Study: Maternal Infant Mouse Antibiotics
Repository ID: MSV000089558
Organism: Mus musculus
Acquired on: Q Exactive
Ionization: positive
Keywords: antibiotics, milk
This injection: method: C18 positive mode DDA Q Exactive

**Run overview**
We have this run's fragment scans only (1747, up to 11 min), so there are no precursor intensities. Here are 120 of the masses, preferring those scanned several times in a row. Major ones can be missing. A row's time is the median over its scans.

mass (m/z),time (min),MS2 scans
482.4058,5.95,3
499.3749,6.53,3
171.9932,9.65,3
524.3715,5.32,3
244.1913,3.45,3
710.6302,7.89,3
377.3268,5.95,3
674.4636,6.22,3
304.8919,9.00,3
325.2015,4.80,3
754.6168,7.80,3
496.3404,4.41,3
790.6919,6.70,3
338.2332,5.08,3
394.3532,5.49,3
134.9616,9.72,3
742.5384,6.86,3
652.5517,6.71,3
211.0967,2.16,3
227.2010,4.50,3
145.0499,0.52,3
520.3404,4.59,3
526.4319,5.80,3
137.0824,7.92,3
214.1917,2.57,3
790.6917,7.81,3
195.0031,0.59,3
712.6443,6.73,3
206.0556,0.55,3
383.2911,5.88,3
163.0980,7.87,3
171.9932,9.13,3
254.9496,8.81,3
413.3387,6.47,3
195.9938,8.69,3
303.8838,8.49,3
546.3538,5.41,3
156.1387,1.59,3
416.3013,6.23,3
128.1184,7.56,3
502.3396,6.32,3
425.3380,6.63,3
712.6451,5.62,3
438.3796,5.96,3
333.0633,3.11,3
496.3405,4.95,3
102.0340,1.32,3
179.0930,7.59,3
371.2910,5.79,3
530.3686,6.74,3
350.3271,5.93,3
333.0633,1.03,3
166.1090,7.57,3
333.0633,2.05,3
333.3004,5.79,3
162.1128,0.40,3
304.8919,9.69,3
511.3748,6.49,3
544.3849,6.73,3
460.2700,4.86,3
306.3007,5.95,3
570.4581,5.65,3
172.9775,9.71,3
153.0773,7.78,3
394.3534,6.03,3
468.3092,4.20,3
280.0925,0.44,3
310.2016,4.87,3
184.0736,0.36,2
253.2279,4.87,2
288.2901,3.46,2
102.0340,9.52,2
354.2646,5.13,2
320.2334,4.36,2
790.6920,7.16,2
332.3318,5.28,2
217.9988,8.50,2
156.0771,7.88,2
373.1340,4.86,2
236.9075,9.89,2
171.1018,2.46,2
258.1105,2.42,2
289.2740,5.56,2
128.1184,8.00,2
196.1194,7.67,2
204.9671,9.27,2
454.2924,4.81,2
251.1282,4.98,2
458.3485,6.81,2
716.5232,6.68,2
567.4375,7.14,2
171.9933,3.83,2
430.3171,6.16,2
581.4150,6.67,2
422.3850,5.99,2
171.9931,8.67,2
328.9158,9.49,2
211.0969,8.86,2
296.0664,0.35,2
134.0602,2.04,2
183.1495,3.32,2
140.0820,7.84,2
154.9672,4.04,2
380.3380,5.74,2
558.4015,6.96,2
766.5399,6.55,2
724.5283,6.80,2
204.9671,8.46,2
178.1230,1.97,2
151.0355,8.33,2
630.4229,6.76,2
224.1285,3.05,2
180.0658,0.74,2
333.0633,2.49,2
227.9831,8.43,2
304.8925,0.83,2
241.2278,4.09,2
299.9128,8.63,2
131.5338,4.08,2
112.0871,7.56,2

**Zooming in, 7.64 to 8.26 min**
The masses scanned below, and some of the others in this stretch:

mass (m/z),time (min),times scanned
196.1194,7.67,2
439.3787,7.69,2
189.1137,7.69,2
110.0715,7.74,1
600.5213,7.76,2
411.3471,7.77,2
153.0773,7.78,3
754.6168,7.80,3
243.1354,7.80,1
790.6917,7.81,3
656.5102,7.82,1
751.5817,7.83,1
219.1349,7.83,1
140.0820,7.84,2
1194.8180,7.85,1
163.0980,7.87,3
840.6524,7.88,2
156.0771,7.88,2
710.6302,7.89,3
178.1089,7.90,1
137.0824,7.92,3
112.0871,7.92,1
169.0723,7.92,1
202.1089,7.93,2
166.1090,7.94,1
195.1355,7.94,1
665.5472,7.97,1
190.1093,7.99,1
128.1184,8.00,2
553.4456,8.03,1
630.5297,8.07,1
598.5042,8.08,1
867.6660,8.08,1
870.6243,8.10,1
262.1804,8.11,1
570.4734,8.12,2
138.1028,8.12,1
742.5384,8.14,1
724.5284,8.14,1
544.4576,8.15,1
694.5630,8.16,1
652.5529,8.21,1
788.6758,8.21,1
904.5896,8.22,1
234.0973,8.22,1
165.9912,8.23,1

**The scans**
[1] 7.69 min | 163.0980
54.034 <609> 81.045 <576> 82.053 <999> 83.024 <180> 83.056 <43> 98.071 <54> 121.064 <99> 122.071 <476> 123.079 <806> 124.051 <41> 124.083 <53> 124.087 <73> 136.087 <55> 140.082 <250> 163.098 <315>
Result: Ion formula C8H11N4+; adduct and structure open.

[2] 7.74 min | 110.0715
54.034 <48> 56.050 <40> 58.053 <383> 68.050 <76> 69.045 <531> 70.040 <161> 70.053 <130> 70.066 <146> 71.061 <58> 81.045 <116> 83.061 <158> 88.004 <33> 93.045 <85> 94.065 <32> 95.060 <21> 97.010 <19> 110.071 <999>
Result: Ion formula C5H8N3+; adduct and structure open.

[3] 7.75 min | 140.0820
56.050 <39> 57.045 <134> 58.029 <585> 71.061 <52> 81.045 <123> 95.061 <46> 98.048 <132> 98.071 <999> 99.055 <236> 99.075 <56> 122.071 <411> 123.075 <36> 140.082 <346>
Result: Ion formula C6H10N3O+; adduct and structure open.

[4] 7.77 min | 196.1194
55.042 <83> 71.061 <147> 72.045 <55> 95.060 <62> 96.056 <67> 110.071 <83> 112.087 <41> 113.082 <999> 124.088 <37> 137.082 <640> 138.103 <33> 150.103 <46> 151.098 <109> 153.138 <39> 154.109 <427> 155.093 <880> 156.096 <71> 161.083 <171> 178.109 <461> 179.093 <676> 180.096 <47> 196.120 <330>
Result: Ion formula C8H14N5O+; adduct and structure open.

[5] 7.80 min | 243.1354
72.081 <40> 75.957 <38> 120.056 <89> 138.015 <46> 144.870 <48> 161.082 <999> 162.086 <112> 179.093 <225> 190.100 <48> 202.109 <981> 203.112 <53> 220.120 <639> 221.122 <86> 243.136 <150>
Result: Ion formula C12H15N6+; adduct and structure open. This ion alone may not settle the call.

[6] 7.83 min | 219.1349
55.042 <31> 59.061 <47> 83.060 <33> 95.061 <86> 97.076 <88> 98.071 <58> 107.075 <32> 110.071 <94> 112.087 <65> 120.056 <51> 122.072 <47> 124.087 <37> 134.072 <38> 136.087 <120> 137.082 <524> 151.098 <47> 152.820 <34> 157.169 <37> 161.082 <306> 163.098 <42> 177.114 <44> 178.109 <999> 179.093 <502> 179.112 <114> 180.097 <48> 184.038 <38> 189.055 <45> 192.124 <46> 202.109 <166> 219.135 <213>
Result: Ion formula C10H15N6+; adduct and structure open.

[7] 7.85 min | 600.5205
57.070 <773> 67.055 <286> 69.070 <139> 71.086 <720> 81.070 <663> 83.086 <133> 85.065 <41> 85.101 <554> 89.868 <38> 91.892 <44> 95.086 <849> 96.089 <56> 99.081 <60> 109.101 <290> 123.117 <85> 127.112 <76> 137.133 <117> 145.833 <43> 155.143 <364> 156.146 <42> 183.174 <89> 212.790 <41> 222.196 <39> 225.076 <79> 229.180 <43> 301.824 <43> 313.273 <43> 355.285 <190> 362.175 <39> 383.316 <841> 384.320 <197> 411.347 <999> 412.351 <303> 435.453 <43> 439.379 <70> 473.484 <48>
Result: [M+NH4]+ of TG 32:0, C35H66O6 (rule-based lipid annotation). Sum composition; the individual chains are not resolved.

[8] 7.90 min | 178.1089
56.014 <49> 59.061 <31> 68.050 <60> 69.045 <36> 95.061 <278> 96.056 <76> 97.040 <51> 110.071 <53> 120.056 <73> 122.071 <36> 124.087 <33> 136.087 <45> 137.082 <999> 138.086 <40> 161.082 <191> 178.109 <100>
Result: Ion formula C8H12N5+; adduct and structure open.

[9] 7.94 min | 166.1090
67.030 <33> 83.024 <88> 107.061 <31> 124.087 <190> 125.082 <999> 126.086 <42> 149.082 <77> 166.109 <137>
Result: Ion formula C7H12N5+; adduct and structure open.

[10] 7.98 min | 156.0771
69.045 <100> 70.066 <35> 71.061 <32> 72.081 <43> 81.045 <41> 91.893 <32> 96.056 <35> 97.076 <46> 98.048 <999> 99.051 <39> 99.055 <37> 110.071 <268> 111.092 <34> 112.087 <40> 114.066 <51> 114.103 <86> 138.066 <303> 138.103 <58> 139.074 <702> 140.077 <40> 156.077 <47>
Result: Likely formula C6H9N3O2 ([M+H]+, ion C6H10N3O2+).

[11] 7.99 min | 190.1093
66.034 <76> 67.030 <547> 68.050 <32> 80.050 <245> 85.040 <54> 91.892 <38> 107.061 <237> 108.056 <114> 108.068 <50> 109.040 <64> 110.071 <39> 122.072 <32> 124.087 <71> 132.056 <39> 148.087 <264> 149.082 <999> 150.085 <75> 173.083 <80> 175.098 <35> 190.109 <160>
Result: Ion formula C9H12N5+; adduct and structure open.

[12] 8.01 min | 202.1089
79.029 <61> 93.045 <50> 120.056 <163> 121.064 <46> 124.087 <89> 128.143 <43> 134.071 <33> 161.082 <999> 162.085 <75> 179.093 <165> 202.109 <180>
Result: Ion formula C10H12N5+; adduct and structure open.

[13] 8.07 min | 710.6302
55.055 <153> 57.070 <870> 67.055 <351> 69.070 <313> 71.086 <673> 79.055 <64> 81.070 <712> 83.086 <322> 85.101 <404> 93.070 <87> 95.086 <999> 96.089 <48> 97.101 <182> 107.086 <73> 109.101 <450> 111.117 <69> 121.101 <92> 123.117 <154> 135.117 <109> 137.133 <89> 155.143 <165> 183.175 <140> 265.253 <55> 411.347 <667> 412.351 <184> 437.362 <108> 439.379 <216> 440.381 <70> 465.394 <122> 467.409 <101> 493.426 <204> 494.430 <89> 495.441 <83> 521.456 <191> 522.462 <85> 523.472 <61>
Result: Lipid: TG 40:1 (C43H80O6, [M+NH4]+).

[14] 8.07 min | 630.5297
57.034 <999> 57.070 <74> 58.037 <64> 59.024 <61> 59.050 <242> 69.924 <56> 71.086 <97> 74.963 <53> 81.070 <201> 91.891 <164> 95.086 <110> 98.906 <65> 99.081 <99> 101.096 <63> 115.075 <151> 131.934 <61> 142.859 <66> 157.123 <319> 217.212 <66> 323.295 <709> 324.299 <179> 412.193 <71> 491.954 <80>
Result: By mass alone: 157.123 C9H17O2+, 115.075 C6H11O2+, 95.086 C7H11+, 81.070 C6H9+, 59.050 C3H7O+.

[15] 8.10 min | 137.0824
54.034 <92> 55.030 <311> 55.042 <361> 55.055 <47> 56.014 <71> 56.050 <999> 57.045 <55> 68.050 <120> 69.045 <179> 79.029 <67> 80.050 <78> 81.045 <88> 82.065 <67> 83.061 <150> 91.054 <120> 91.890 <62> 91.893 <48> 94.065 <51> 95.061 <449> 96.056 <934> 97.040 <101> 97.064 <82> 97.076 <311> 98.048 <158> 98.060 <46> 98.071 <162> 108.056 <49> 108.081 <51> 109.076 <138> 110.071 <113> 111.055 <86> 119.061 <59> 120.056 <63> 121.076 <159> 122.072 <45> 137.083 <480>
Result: Ion formula C6H9N4+; adduct and structure open.

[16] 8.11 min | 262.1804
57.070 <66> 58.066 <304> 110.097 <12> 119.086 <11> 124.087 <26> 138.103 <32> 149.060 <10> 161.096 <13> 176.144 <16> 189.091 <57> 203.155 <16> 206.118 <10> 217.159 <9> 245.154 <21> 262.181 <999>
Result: Ion formula C16H24NO2+; adduct and structure open.

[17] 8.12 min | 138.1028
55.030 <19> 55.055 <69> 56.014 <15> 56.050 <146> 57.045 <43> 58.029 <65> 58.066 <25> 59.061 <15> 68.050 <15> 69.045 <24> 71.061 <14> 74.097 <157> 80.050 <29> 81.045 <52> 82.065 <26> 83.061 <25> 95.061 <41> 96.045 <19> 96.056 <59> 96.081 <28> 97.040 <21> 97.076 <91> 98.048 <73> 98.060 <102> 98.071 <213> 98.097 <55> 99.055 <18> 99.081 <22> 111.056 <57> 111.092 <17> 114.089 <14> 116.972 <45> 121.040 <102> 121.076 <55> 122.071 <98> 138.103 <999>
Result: Ion formula C7H12N3+; adduct and structure open.

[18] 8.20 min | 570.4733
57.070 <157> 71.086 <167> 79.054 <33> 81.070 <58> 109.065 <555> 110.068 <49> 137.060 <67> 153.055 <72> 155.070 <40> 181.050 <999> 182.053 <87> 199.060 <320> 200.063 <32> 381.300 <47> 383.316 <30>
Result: Likely formula C33H60O6 ([M+NH4]+, ion C33H64NO6+).
Chance of each structure for C33H60O6 [M+NH4]+:
  tris(2-ethylhexyl) cyclohexane-1,2,4-tricarboxylate, CCCCC(CC)COC(=O)C1CCC(C(=O)OCC(CC)CCCC)C(C(=O)OCC(CC)CCCC)C1 0.19
  tris(2-ethylhexyl) cyclohexane-1,2,3-tricarboxylate, CCCCC(CC)COC(=O)C1CCCC(C(=O)OCC(CC)CCCC)C1C(=O)OCC(CC)CCCC 0.05
  tris(2-ethylhexyl) cyclohexane-1,3,5-tricarboxylate, CCCCC(CC)COC(=O)C1CC(C(=O)OCC(CC)CCCC)CC(C(=O)OCC(CC)CCCC)C1 0.05
  tris(6-methylheptyl) cyclohexane-1,2,4-tricarboxylate, CC(C)CCCCCOC(=O)C1CCC(C(=O)OCCCCCC(C)C)C(C(=O)OCCCCCC(C)C)C1 0.04
  trioctyl cyclohexane-1,2,4-tricarboxylate, CCCCCCCCOC(=O)C1CCC(C(=O)OCCCCCCCC)C(C(=O)OCCCCCCCC)C1 0.04
  none of these 0.63

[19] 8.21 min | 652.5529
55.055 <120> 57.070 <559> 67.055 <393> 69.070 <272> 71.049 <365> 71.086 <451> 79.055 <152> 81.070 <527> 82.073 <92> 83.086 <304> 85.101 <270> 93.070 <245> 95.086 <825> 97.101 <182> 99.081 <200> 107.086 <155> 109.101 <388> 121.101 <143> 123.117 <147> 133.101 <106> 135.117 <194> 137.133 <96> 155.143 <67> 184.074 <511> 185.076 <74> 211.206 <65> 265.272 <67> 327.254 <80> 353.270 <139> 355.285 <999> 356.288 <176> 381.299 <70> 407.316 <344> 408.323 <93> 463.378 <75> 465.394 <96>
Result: Candidate ion formulas, none certain: C39H74NO6+ 0.70. Top candidate: [M+NH4]+ of C39H70O6. By mass alone: 95.086 C7H11+, 81.070 C6H9+, 71.086 C5H11+, 67.055 C5H7+, 57.070 C4H9+.

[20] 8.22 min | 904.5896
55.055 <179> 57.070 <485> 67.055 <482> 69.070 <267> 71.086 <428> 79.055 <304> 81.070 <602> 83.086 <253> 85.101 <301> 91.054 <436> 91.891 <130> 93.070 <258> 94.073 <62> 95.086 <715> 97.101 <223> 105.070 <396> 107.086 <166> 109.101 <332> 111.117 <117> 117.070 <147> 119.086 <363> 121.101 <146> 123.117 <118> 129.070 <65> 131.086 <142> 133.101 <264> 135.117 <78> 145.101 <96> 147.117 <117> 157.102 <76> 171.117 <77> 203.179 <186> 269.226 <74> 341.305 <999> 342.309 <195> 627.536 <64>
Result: Lipid PI 38:4 (C47H83O13P, [M+NH4]+); chains and positions are not fixed.

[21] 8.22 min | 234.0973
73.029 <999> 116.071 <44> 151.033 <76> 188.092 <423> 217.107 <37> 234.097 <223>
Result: Ion formula C9H16NO6+; adduct and structure open. Likely class: Carboxylic acids and derivatives.
Chance of each structure for C9H15NO6 [M+H]+:
  2-[bis(2-formyloxyethyl)amino]ethyl formate, O=COCCN(CCOC=O)CCOC=O 0.42
  3-[bis(2-formyloxyethyl)amino]propanoic acid, O=COCCN(CCOC=O)CCC(=O)O 0.05
  3-[bis(2-carboxyethyl)amino]propanoic acid, O=C(O)CCN(CCC(=O)O)CCC(=O)O 0.04
  none of these 0.49

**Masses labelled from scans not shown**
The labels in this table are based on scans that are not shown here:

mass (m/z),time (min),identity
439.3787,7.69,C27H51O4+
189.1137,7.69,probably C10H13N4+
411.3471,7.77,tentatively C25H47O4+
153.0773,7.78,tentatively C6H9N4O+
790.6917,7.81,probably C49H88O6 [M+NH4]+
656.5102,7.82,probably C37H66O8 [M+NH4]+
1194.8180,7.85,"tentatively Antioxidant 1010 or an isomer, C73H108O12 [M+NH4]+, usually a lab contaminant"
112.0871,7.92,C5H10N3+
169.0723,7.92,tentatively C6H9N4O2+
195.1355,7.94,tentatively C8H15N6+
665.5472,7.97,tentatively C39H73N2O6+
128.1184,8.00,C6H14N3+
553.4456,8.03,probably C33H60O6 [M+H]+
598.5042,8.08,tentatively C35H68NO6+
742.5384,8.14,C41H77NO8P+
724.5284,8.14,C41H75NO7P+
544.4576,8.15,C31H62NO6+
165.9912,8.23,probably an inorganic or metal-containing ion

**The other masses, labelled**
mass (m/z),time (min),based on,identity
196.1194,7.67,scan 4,C8H14N5O+
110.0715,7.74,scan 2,C5H8N3+
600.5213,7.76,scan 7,"TG 32:0, C35H66O6 [M+NH4]+"
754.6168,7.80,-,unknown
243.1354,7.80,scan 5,probably C12H15N6+
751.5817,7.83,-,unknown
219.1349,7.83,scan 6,C10H15N6+
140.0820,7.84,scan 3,C6H10N3O+
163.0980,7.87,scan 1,C8H11N4+
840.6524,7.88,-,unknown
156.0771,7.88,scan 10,probably C6H9N3O2 [M+H]+
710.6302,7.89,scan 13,"TG 40:1, C43H80O6 [M+NH4]+"
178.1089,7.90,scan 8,C8H12N5+
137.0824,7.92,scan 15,C6H9N4+
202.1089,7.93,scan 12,C10H12N5+
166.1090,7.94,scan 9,C7H12N5+
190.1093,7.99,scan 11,C9H12N5+
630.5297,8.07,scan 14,unknown
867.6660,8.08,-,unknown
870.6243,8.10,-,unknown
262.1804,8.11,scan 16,C16H24NO2+
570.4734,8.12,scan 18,probably C33H60O6 [M+NH4]+
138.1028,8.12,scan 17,C7H12N3+
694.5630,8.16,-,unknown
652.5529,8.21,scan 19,unknown
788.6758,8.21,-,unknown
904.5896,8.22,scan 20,"PI 38:4, C47H83O13P [M+NH4]+"
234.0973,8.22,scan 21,C9H16NO6+